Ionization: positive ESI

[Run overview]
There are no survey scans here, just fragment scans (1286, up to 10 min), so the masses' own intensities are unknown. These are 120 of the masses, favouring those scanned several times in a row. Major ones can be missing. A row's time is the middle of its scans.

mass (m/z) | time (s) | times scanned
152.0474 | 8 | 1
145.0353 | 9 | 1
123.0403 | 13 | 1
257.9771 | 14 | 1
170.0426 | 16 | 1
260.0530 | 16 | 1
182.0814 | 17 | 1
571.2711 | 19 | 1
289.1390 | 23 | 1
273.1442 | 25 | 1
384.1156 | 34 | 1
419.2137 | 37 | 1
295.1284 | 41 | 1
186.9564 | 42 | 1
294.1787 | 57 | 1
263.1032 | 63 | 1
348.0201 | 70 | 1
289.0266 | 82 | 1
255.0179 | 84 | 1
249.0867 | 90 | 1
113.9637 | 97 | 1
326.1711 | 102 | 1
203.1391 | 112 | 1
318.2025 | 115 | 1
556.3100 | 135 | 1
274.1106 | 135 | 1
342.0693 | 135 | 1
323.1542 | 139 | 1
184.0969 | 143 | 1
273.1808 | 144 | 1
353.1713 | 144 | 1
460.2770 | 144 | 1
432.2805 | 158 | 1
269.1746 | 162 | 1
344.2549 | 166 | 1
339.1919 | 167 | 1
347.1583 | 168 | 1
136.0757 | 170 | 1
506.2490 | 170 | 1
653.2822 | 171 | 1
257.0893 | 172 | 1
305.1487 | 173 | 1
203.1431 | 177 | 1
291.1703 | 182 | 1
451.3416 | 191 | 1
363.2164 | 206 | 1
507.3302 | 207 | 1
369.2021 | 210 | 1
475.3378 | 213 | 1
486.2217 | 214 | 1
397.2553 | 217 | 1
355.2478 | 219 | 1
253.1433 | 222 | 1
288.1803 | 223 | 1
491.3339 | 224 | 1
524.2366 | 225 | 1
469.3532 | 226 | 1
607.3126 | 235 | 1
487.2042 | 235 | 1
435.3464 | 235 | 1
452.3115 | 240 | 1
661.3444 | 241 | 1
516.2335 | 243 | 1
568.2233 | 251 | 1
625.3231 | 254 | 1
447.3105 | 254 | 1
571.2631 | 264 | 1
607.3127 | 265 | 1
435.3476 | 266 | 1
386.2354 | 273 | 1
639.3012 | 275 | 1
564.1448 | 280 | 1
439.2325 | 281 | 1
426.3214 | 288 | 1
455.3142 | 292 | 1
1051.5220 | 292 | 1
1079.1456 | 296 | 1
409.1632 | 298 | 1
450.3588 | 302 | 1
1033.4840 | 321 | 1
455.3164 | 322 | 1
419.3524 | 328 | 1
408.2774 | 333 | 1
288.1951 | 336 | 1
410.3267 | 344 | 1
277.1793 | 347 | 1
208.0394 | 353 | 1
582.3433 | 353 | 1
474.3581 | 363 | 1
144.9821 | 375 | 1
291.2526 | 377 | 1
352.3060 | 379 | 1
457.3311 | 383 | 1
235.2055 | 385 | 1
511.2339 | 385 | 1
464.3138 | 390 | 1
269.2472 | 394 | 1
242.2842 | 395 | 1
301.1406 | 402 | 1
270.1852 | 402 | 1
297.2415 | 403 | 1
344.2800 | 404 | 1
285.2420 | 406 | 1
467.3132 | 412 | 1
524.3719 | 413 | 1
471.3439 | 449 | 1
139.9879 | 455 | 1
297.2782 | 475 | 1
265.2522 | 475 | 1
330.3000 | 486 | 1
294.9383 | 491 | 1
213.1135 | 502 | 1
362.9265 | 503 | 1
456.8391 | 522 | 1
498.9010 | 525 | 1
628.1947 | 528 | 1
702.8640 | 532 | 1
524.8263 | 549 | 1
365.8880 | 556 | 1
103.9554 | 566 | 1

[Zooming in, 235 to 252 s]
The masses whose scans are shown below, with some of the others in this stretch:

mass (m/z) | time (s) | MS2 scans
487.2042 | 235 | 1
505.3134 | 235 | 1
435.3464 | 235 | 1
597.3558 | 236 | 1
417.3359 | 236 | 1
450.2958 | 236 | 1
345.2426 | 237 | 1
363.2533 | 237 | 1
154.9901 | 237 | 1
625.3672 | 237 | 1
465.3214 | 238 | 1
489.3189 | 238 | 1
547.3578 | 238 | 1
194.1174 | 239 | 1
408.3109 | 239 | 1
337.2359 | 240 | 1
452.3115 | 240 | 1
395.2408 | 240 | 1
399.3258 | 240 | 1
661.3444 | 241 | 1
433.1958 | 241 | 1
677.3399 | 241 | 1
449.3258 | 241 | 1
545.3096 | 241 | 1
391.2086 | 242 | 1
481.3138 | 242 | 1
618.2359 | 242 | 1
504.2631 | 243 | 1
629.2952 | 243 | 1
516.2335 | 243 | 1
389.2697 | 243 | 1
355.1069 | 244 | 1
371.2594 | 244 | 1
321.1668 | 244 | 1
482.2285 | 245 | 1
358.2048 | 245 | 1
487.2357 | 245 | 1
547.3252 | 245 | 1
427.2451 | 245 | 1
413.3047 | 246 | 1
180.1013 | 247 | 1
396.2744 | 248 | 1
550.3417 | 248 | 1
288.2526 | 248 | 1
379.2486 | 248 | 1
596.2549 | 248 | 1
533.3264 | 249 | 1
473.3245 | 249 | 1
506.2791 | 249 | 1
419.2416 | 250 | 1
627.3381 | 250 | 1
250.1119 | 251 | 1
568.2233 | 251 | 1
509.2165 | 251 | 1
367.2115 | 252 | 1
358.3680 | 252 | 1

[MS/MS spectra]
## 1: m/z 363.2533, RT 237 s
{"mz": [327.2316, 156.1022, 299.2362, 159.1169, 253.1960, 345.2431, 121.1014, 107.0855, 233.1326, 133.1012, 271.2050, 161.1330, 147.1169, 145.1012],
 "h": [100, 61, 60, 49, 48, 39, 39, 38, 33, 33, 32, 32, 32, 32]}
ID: The ion is C22H35O4+. (p = 1.00). Class: Steroids and steroid derivatives.
Annotated peaks: m/z 107.0855 C8H11+ | m/z 121.1014 C9H13+ | m/z 133.1012 C10H13+ | m/z 145.1012 C11H13+ | m/z 147.1169 C11H15+ | m/z 159.1169 C12H15+ | m/z 161.1330 C12H17+ | m/z 253.1960 C19H25+ | m/z 271.2050 C19H27O+ (loss of C3H8O3) | m/z 299.2362 C21H31O+ (loss of CH2O2 + H2O) | m/z 327.2316 C22H31O2+ (loss of 2 H2O) | m/z 345.2431 C22H33O3+ (loss of H2O)
Possible structures for C22H34O4 [M+H]+ (probability): CC1C(=O)OC2CC3C4CCC5CC(O)C(O)CC5(C)C4CCC3(C)C21 0.11 | CC(C(=O)O)C1CCC2C3CCC4CC(O)CCC4(C)C3C(=O)CC12C 0.06 | other 0.83

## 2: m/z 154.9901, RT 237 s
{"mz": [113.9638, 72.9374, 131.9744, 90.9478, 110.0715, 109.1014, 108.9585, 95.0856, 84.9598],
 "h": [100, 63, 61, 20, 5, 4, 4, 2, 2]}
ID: Reads as inorganic or metal-containing ion. (p = 0.80)

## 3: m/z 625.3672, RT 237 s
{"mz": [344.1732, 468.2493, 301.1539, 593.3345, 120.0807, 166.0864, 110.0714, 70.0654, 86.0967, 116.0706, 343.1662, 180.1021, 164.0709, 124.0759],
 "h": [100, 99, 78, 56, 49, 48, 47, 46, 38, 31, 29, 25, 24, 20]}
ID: Fragments with one fitting formula: 120.0807 C8H10N+, 116.0706 C5H10NO2+, 86.0967 C5H12N+, 70.0654 C4H8N+. Often a marker: 120.0807 (phenylalanine immonium), 86.0967 (leucine or isoleucine immonium), 70.0654 (proline immonium); isomers are possible. No confident formula. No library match.

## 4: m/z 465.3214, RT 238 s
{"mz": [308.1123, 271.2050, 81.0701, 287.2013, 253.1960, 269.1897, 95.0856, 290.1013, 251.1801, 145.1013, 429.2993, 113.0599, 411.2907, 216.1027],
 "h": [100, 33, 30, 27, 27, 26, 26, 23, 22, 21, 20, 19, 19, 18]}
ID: Mass differences fit 2 H2O to 429.2993, 3 H2O to 411.2907. Fragments with one fitting formula: 145.1013 C11H13+, 95.0856 C7H11+, 81.0701 C6H9+. No confident formula. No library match.

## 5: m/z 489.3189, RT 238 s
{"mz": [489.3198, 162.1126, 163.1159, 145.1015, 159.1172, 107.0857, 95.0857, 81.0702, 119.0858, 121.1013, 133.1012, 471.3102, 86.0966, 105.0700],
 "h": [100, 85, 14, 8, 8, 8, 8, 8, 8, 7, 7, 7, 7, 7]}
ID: Ion C27H46NaO6+, likely [M+Na]+ of C27H46O6; structure open.

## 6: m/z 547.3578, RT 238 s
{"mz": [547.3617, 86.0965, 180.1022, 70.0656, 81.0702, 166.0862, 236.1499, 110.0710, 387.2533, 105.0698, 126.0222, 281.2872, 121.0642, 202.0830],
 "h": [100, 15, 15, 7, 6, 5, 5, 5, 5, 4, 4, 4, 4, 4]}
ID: Fragments with one fitting formula: 110.0710 C5H8N3+, 105.0698 C8H9+, 86.0965 C5H12N+, 81.0702 C6H9+, 70.0656 C4H8N+. Often a marker: 110.0710 (histidine immonium), 86.0965 (leucine or isoleucine immonium), 70.0656 (proline immonium); isomers are possible. No confident formula. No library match.

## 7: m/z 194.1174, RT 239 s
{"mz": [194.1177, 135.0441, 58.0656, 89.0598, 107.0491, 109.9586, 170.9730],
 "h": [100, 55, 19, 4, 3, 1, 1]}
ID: [M]+ of C11H16NO2; best candidate, uncertain: (4-carboxyphenyl)methyl-trimethylazanium, C[N+](C)(C)Cc1ccc(C(=O)O)cc1. (p = 0.57).
Annotated peaks: m/z 58.0656 C3H8N+ (loss of C8H8O2) | m/z 107.0491 C7H7O+ (loss of C4H9NO) | m/z 135.0441 C8H7O2+ (loss of C3H9N) | m/z 194.1177 C11H16NO2+ precursor
Possible structures for C11H16NO2 [M]+ (probability): (4-carboxyphenyl)methyl-trimethylazanium, C[N+](C)(C)Cc1ccc(C(=O)O)cc1 0.57 | (3-carboxyphenyl)methyl-trimethylazanium, C[N+](C)(C)Cc1cccc(C(=O)O)c1 0.06 | other 0.37

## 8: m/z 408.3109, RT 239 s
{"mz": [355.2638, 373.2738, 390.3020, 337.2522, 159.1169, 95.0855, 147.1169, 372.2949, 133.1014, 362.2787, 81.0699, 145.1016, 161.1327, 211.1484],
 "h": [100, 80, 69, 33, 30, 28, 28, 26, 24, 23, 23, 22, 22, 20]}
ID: The ion is best explained as C24H42NO4+.
Annotated peaks: m/z 81.0699 C6H9+ | m/z 95.0855 C7H11+ | m/z 133.1014 C10H13+ | m/z 145.1016 C11H13+ | m/z 147.1169 C11H15+ | m/z 159.1169 C12H15+ | m/z 161.1327 C12H17+ | m/z 211.1484 C16H19+ | m/z 337.2522 C24H33O+ | m/z 355.2638 C24H35O2+ (loss of 2 H2O + NH3) | m/z 373.2738 C24H37O3+ (loss of H2O + NH3) | m/z 390.3020 C24H40NO3+ (loss of H2O)

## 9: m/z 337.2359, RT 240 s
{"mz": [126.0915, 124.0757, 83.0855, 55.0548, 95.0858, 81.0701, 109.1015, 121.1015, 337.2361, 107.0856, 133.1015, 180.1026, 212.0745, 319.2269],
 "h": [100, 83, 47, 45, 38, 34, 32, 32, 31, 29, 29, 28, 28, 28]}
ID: The ion is C20H33O4+. (p = 0.98).
Annotated peaks: m/z 55.0548 C4H7+ | m/z 81.0701 C6H9+ | m/z 83.0855 C6H11+ | m/z 95.0858 C7H11+ | m/z 107.0856 C8H11+ | m/z 109.1015 C8H13+ | m/z 121.1015 C9H13+ | m/z 133.1015 C10H13+ | m/z 319.2269 C20H31O3+ (loss of H2O) | m/z 337.2361 C20H33O4+ precursor

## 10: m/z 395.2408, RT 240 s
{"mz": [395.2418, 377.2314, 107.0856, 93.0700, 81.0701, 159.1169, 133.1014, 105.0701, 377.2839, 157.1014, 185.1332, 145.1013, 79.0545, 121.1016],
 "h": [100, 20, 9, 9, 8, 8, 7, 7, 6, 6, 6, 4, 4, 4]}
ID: Mass differences fit H2O to 377.2314. Fragments with one fitting formula: 159.1169 C12H15+, 157.1014 C12H13+, 145.1013 C11H13+, 133.1014 C10H13+, 121.1016 C9H13+, 107.0856 C8H11+, 105.0701 C8H9+, 93.0700 C7H9+, 81.0701 C6H9+, 79.0545 C6H7+. No confident formula. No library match.

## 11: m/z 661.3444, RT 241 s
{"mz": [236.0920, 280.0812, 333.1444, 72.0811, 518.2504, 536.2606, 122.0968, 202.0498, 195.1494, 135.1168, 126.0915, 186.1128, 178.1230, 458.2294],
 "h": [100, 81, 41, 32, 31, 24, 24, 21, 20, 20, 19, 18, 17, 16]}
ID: Fragments with one fitting formula: 135.1168 C10H15+, 122.0968 C8H12N+, 72.0811 C4H10N+. No confident formula. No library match.

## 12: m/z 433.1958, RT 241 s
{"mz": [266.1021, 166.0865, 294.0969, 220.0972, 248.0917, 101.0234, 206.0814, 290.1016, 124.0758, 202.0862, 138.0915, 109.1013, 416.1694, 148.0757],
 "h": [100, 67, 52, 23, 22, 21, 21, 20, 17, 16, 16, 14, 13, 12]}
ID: The ion is C22H29N2O7+. (p = 0.92).
Annotated peaks: m/z 101.0234 C4H5O3+ | m/z 109.1013 C8H13+ | m/z 124.0758 C7H10NO+ | m/z 138.0915 C8H12NO+ | m/z 148.0757 C9H10NO+ | m/z 166.0865 C9H12NO2+ | m/z 202.0862 C12H12NO2+ | m/z 206.0814 C11H12NO3+ | m/z 220.0972 C12H14NO3+ | m/z 248.0917 C13H14NO4+ (loss of C9H15NO3) | m/z 266.1021 C13H16NO5+ (loss of C9H13NO2) | m/z 290.1016 C15H16NO5+ (loss of C7H13NO2) | m/z 294.0969 C14H16NO6+ (loss of C8H13NO) | m/z 416.1694 C22H26NO7+ (loss of NH3)

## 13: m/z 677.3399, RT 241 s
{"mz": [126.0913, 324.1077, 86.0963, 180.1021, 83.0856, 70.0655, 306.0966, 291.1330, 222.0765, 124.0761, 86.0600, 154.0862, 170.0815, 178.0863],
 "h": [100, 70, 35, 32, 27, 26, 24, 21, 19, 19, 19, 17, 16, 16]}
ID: Fragments with one fitting formula: 124.0761 C7H10NO+, 86.0963 C5H12N+, 86.0600 C4H8NO+, 83.0856 C6H11+, 70.0655 C4H8N+. Often a marker: 86.0963 (leucine or isoleucine immonium), 70.0655 (proline immonium); isomers are possible. No confident formula. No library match.

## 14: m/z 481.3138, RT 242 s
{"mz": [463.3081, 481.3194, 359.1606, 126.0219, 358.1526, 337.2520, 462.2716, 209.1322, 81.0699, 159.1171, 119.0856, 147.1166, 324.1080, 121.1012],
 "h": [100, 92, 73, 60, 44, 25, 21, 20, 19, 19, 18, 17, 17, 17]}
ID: Fragments with one fitting formula: 159.1171 C12H15+, 147.1166 C11H15+, 121.1012 C9H13+, 119.0856 C9H11+, 81.0699 C6H9+. No confident formula. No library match.

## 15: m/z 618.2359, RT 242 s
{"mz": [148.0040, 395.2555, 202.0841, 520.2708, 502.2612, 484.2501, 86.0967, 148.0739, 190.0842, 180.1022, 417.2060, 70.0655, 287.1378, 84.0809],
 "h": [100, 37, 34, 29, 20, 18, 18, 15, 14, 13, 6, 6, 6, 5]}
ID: Tentatively 3-Sulfocholyltaurine, CC(CCC(=O)NCCS(=O)(=O)O)C1CCC2C3C(O)CC4CC(OS(=O)(=O)O)CCC4(C)C3CC(O)C12C or a related isomer (C26H45NO10S2, [M+Na]+). (p = 0.51). Class: Steroids and steroid derivatives.
Annotated peaks: m/z 70.0655 C4H8N+ | m/z 84.0809 C5H10N+ | m/z 86.0967 C5H12N+ | m/z 148.0739 C7H11NNaO+ | m/z 180.1022 C10H14NO2+ | m/z 190.0842 C9H13NNaO2+ | m/z 202.0841 C10H13NNaO2+ | m/z 520.2708 C26H43NNaO6S+ (loss of H2O4S)
Possible structures for C26H45NO10S2 [M+Na]+ (probability): 3-Sulfocholyltaurine, CC(CCC(=O)NCCS(=O)(=O)O)C1CCC2C3C(O)CC4CC(OS(=O)(=O)O)CCC4(C)C3CC(O)C12C 0.13 | CC(CCC(=O)NCCS(=O)(=O)O)C1CCC2C3C(OS(=O)(=O)O)CC4CC(O)CCC4(C)C3CC(O)C12C 0.09 | CC(CCC(=O)NCCS(=O)(=O)O)C1CCC2C3C(OS(=O)(=O)O)C(O)C4CC(O)CCC4(C)C3CCC12C 0.07 | other 0.71

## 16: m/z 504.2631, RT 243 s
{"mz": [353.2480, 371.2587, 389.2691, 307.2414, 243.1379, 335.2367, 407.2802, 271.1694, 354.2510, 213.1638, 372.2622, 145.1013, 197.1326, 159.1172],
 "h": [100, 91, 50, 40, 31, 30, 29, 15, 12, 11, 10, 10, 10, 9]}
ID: Ion C24H42NO8S+, likely [M+NH4]+ of C24H38O8S; structure open.

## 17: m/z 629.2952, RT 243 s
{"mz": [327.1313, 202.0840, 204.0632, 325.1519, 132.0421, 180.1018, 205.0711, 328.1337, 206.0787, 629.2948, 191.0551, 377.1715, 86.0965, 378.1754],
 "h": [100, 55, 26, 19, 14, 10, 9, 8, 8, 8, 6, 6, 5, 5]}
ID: Ion C33H42N4NaO7+, likely [M+Na]+ of C33H42N4O7; structure open. (p = 0.72). Class: Tetrapyrroles and derivatives.
Annotated peaks: m/z 86.0965 C5H12N+ | m/z 132.0421 C6H7NNaO+ | m/z 180.1018 C10H14NO2+ | m/z 202.0840 C10H13NNaO2+ | m/z 204.0632 C9H11NNaO3+ | m/z 206.0787 C9H13NNaO3+ | m/z 629.2948 C33H42N4NaO7+ precursor

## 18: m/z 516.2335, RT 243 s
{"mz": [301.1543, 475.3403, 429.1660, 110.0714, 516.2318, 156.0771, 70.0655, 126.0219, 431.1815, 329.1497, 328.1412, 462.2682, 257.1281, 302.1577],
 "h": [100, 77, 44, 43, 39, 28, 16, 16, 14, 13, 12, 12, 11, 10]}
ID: Fragments with one fitting formula: 70.0655 C4H8N+. Often a marker: 70.0655 (proline immonium); isomers are possible. No confident formula. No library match.

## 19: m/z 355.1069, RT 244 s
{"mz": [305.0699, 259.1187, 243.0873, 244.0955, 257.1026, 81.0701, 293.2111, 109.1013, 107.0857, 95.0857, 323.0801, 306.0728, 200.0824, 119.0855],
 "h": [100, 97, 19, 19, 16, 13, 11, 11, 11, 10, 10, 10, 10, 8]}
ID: Ion C14H19N4O5S+, likely [M+H]+ of C14H18N4O5S; structure open. (p = 0.83).
Annotated peaks: m/z 81.0701 C6H9+ | m/z 95.0857 C7H11+ | m/z 107.0857 C8H11+ | m/z 109.1013 C8H13+ | m/z 119.0855 C9H11+ | m/z 200.0824 C11H10N3O+ (loss of C3H9NO4S) | m/z 243.0873 C12H11N4O2+ | m/z 244.0955 C12H12N4O2+• | m/z 257.1026 C13H13N4O2+ | m/z 259.1187 C13H15N4O2+ (loss of CH4O3S) | m/z 305.0699 C13H13N4O3S+ | m/z 323.0801 C13H15N4O4S+ (loss of CH4O)

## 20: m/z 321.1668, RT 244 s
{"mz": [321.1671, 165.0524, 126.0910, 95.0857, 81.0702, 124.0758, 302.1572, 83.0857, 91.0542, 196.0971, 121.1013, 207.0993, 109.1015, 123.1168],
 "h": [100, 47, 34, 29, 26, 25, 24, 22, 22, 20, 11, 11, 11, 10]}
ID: Fragments with one fitting formula: 123.1168 C9H15+, 121.1013 C9H13+, 109.1015 C8H13+, 95.0857 C7H11+, 91.0542 C7H7+, 83.0857 C6H11+, 81.0702 C6H9+. Often a marker: 91.0542 (benzyl or tropylium); isomers are possible. No confident formula. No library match.

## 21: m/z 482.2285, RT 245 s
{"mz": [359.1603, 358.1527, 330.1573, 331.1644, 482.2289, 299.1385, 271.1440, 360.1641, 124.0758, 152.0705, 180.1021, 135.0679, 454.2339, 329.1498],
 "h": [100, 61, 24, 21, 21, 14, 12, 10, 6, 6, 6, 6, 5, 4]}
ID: Ion C26H32N3O6+, likely [M+H]+ of C26H31N3O6; structure open. (p = 0.79). Class: Tetrapyrroles and derivatives.
Annotated peaks: m/z 124.0758 C7H10NO+ | m/z 152.0705 C8H10NO2+ | m/z 180.1021 C10H14NO2+ | m/z 271.1440 C16H19N2O2+ | m/z 299.1385 C17H19N2O3+ (loss of C9H13NO3) | m/z 329.1498 C18H21N2O4+ (loss of C8H11NO2) | m/z 330.1573 C18H22N2O4+• | m/z 331.1644 C18H23N2O4+ (loss of C8H9NO2) | m/z 358.1527 C19H22N2O5+• | m/z 359.1603 C19H23N2O5+ (loss of C7H9NO) | m/z 454.2339 C25H32N3O5+ (loss of CO) | m/z 482.2289 C26H32N3O6+ precursor

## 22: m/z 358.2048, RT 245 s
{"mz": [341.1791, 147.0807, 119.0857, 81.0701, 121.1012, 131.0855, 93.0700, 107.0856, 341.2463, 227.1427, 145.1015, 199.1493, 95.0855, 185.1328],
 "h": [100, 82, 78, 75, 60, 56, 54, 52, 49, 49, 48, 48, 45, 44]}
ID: Mass differences fit NH3 to 341.1791. Ranked ion formulas (unconfirmed): C18H32NO4S+ 0.90; C21H29ClN3+ 0.10. Assuming C18H32NO4S+: peaks explained: 341.1791 C18H29O4S+, 227.1427 C16H19O+, 199.1493 C15H19+, 185.1328 C14H17+, 147.0807 C10H11O+, 145.1015 C11H13+, 131.0855 C10H11+, 121.1012 C9H13+, 119.0857 C9H11+, 107.0856 C8H11+, 95.0855 C7H11+, 93.0700 C7H9+, 81.0701 C6H9+. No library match.

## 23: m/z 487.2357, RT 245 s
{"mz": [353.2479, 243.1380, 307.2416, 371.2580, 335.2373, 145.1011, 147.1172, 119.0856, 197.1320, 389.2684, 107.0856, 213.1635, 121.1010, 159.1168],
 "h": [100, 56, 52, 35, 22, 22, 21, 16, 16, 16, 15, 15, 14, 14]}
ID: Appears at about the same time as scan 16, and the two masses fit one molecule, C24H38O8S, as [M+NH4]+ there and [M+H]+ here. So this ion is probably C24H39O8S+.
Annotated peaks: m/z 107.0856 C8H11+ | m/z 119.0856 C9H11+ | m/z 121.1010 C9H13+ | m/z 145.1011 C11H13+ | m/z 147.1172 C11H15+ | m/z 159.1168 C12H15+ | m/z 197.1320 C15H17+ | m/z 213.1635 C16H21+ | m/z 243.1380 C16H19O2+ | m/z 307.2416 C23H31+ | m/z 389.2684 C24H37O4+ (loss of H2O4S)

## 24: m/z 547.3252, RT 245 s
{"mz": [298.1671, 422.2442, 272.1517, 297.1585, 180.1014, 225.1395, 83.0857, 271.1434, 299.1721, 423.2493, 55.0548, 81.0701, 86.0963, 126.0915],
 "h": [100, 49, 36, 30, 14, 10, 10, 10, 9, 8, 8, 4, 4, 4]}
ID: Fragments with one fitting formula: 83.0857 C6H11+, 55.0548 C4H7+. No confident formula. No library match.

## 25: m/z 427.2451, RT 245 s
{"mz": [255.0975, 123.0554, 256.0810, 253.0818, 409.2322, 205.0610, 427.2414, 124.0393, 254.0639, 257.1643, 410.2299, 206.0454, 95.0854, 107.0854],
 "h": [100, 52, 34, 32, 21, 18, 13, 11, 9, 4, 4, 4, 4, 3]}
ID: Tentative composition C24H36NaO5+. The call may need more than this one scan.

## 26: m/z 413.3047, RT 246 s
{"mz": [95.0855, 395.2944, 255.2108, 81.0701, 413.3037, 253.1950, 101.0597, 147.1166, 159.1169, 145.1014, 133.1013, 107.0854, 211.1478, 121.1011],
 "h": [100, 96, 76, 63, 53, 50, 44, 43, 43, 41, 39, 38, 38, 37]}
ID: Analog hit: 9-acetyl-17-hydroxy-10,14-dimethyl-20-oxahexacyclo[11.9.0.0<2,10>.0<4,9>.0<14, 19>.0<19,21>]docosane | CC(=O)C12CCCCC1CC1C3CC4OC45CC(O)CCC5(C)C3CCC12C | [M+H-H2O]+ | delta +44.0262 | +C2H4O. 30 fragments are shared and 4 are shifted. Ion formula C27H41O3+. The link is tentative.
Annotated peaks: m/z 81.0701 C6H9+ | m/z 95.0855 C7H11+ | m/z 107.0854 C8H11+ | m/z 121.1011 C9H13+ | m/z 133.1013 C10H13+ | m/z 145.1014 C11H13+ | m/z 147.1166 C11H15+ | m/z 159.1169 C12H15+ | m/z 211.1478 C16H19+ | m/z 395.2944 C27H39O2+ (loss of H2O) | m/z 413.3037 C27H41O3+ precursor

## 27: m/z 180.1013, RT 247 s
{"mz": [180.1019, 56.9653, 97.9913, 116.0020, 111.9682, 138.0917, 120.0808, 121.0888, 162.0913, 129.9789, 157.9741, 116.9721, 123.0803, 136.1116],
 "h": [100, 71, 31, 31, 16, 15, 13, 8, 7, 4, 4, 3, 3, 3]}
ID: Tentative composition C10H14NO2+. A better scan would help confirm this. Much of the strong signal is not assigned to this ion.

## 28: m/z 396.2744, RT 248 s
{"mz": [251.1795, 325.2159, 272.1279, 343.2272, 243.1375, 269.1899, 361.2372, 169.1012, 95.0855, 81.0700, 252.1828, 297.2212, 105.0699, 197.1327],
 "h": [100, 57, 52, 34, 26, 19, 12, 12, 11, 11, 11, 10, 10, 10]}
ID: Ion C22H38NO5+, likely [M+NH4]+ of C22H34O5; structure open. (p = 0.78). Class: Steroids and steroid derivatives.
Annotated peaks: m/z 81.0700 C6H9+ | m/z 95.0855 C7H11+ | m/z 105.0699 C8H9+ | m/z 169.1012 C13H13+ | m/z 197.1327 C15H17+ | m/z 251.1795 C19H23+ | m/z 269.1899 C19H25O+ | m/z 297.2212 C21H29O+ | m/z 325.2159 C22H29O2+ | m/z 343.2272 C22H31O3+ (loss of 2 H2O + NH3) | m/z 361.2372 C22H33O4+ (loss of H2O + NH3)

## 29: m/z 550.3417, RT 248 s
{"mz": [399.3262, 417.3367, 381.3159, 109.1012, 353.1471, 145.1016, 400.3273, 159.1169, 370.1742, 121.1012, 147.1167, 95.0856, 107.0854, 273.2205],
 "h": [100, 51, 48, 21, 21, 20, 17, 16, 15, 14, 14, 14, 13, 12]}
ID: Ion C27H52NO8S+, likely [M+NH4]+ of C27H48O8S; structure open.

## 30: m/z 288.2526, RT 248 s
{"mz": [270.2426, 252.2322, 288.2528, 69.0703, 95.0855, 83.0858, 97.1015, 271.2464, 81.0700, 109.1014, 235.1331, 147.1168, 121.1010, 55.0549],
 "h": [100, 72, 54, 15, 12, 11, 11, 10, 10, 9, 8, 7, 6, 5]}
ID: A weak lead: SPB 16:1;O3, C16H33NO3, [M+H]+. (p = 0.51).
Annotated peaks: m/z 55.0549 C4H7+ | m/z 69.0703 C5H9+ | m/z 81.0700 C6H9+ | m/z 83.0858 C6H11+ | m/z 95.0855 C7H11+ | m/z 97.1015 C7H13+ (loss of C9H21NO3) | m/z 109.1014 C8H13+ | m/z 121.1010 C9H13+ | m/z 147.1168 C11H15+ | m/z 252.2322 C16H30NO+ (loss of 2 H2O) | m/z 270.2426 C16H32NO2+ (loss of H2O) | m/z 288.2528 C16H34NO3+ precursor

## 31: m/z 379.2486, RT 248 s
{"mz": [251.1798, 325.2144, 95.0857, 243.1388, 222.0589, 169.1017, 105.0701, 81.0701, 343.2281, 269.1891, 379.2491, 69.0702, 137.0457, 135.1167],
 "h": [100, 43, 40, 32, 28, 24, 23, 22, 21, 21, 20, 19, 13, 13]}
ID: Elutes with scan 28, and the two masses fit one molecule, C22H34O5, as [M+NH4]+ there and [M+H]+ here. So this ion is probably C22H35O5+.
Annotated peaks: m/z 69.0702 C5H9+ | m/z 81.0701 C6H9+ | m/z 95.0857 C7H11+ | m/z 105.0701 C8H9+ | m/z 135.1167 C10H15+ | m/z 169.1017 C13H13+ | m/z 251.1798 C19H23+ | m/z 269.1891 C19H25O+ | m/z 343.2281 C22H31O3+ (loss of 2 H2O) | m/z 379.2491 C22H35O5+ precursor

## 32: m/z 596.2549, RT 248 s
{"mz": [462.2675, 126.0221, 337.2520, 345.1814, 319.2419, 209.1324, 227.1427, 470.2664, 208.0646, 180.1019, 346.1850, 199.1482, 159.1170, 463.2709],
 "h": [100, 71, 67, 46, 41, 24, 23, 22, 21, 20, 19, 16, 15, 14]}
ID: Tentatively 3-Sulfocholyltaurine, CC(CCC(=O)NCCS(=O)(=O)O)C1CCC2C3C(O)CC4CC(OS(=O)(=O)O)CCC4(C)C3CC(O)C12C or a related isomer (C26H45NO10S2, [M+H]+). (p = 0.51). Class: Steroids and steroid derivatives.
Annotated peaks: m/z 126.0221 C2H8NO3S+ | m/z 159.1170 C12H15+ | m/z 180.1019 C10H14NO2+ | m/z 199.1482 C15H19+ | m/z 208.0646 C7H14NO4S+ | m/z 209.1324 C16H17+ | m/z 227.1427 C16H19O+ | m/z 319.2419 C24H31+ | m/z 337.2520 C24H33O+ | m/z 462.2675 C22H40NO9+ (loss of C4H6OS2)
Possible structures for C26H45NO10S2 [M+H]+ (probability): 3-Sulfocholyltaurine, CC(CCC(=O)NCCS(=O)(=O)O)C1CCC2C3C(O)CC4CC(OS(=O)(=O)O)CCC4(C)C3CC(O)C12C 0.14 | CC(CCC(=O)NCCS(=O)(=O)O)C1CCC2C3C(OS(=O)(=O)O)CC4CC(O)CCC4(C)C3CC(O)C12C 0.06 | CC(CCC(=O)NCCS(=O)(=O)O)C1CCC2C3C(OS(=O)(=O)O)C(O)C4CC(O)CCC4(C)C3CCC12C 0.03 | other 0.77

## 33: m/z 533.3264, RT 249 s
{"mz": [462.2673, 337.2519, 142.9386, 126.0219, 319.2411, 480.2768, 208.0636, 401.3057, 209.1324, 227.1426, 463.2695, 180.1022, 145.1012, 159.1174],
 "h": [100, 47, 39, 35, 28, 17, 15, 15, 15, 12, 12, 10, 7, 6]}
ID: Likely Taurocholic acid, CC(CCC(=O)NCCS(=O)(=O)O)C1CCC2C3C(O)CC4CC(O)CCC4(C)C3CC(O)C12C or a close isomer (C26H45NO7S, [M+NH4]+). (p = 0.78). Class: Steroids and steroid derivatives.
Annotated peaks: m/z 126.0219 C2H8NO3S+ | m/z 145.1012 C11H13+ | m/z 159.1174 C12H15+ | m/z 180.1022 C10H14NO2+ | m/z 208.0636 C7H14NO4S+ | m/z 227.1426 C16H19O+ | m/z 462.2673 C26H40NO4S+ | m/z 480.2768 C26H42NO5S+ (loss of 2 H2O + NH3)

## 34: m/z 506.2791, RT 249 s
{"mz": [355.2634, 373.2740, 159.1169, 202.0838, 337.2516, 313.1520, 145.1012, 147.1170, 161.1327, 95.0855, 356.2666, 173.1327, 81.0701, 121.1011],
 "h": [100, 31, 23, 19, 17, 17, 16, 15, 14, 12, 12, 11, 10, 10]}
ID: The ion is C24H44NO8S+.

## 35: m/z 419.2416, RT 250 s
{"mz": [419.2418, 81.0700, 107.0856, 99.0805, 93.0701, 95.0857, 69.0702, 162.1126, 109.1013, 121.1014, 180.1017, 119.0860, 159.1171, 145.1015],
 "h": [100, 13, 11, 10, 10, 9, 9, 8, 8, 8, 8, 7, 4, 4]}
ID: Fragments with one fitting formula: 159.1171 C12H15+, 145.1015 C11H13+, 121.1014 C9H13+, 119.0860 C9H11+, 109.1013 C8H13+, 107.0856 C8H11+, 95.0857 C7H11+, 93.0701 C7H9+, 81.0700 C6H9+, 69.0702 C5H9+. No confident formula. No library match.

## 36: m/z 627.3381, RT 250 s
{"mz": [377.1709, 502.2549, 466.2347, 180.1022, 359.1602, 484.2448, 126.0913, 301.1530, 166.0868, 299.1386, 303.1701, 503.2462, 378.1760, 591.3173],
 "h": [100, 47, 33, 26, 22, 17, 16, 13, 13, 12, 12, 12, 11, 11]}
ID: Ion C33H47N4O8+, likely [M+H]+ of C33H46N4O8; structure open. (p = 0.90). Class: Tetrapyrroles and derivatives.
Annotated peaks: m/z 126.0913 C7H12NO+ | m/z 166.0868 C9H12NO2+ | m/z 180.1022 C10H14NO2+ | m/z 299.1386 C17H19N2O3+ | m/z 303.1701 C17H23N2O3+ | m/z 359.1602 C19H23N2O5+ | m/z 377.1709 C19H25N2O6+ | m/z 466.2347 C26H32N3O5+ (loss of C7H15NO3) | m/z 484.2448 C26H34N3O6+ (loss of C7H13NO2) | m/z 502.2549 C26H36N3O7+ (loss of C7H11NO) | m/z 503.2462 C31H35O6+ | m/z 591.3173 C33H43N4O6+ (loss of 2 H2O)

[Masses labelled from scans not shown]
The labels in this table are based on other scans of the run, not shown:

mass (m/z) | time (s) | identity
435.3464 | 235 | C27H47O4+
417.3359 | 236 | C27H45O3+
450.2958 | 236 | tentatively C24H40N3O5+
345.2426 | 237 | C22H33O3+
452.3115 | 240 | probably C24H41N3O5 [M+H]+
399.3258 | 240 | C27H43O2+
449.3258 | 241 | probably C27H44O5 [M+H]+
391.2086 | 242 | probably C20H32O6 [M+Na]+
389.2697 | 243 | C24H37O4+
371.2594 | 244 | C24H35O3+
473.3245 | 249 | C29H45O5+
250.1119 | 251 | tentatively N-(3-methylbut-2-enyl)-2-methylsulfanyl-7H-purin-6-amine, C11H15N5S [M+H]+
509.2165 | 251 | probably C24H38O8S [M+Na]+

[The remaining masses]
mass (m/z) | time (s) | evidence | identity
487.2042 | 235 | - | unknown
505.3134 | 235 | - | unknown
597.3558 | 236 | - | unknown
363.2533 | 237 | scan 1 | C22H35O4+
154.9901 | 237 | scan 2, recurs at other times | probably an inorganic or metal-containing ion (perhaps background, or a peak's tail)
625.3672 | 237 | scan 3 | unknown
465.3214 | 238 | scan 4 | unknown
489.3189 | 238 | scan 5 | probably C27H46O6 [M+Na]+
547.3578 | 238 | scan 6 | unknown
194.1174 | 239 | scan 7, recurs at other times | tentatively (4-carboxyphenyl)methyl-trimethylazanium, C11H16NO2 [M]+, usually a lab contaminant (perhaps background, or a peak's tail)
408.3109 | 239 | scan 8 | C24H42NO4+
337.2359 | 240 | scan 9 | C20H33O4+
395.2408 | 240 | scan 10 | unknown
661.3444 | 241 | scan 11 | unknown
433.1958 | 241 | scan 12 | C22H29N2O7+
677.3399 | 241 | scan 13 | unknown
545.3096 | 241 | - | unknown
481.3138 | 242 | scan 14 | unknown
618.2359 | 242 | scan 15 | tentatively 3-Sulfocholyltaurine or an isomer, C26H45NO10S2 [M+Na]+
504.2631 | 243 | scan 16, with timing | probably [M+NH4]+ of the molecule that gives 487.2357 (C24H38O8S)
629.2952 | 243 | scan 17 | probably C33H42N4O7 [M+Na]+
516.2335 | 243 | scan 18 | unknown
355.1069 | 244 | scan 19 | probably C14H18N4O5S [M+H]+
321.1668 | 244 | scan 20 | unknown
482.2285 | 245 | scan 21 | probably C26H31N3O6 [M+H]+
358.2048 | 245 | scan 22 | unknown
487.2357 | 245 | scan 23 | probably C24H38O8S [M+H]+
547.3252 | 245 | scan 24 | unknown
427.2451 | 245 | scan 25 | tentatively C24H36NaO5+
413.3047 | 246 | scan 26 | C27H41O3+
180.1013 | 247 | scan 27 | tentatively C10H14NO2+ (the spectrum may be mixed)
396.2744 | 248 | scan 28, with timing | probably [M+NH4]+ of the molecule that gives 379.2486 (C22H34O5)
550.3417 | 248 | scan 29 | probably C27H48O8S [M+NH4]+
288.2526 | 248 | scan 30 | tentatively SPB 16:1;O3, C16H33NO3 [M+H]+
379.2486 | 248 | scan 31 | probably C22H34O5 [M+H]+
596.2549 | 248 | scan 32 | tentatively 3-Sulfocholyltaurine or an isomer, C26H45NO10S2 [M+H]+
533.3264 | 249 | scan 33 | likely Taurocholic acid or an isomer, C26H45NO7S [M+NH4]+
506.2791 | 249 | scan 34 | probably C24H44NO8S+
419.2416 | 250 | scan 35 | unknown
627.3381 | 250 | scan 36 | probably C33H46N4O8 [M+H]+
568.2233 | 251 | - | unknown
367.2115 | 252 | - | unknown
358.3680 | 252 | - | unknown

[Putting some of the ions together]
- At 245 s, 2 masses probably come from one molecule, C24H38O8S: 487.2357 [M+H]+ and 504.2631 [M+NH4]+.
- At 248 s, 2 masses probably come from one molecule, C22H34O5: 379.2486 [M+H]+ and 396.2744 [M+NH4]+.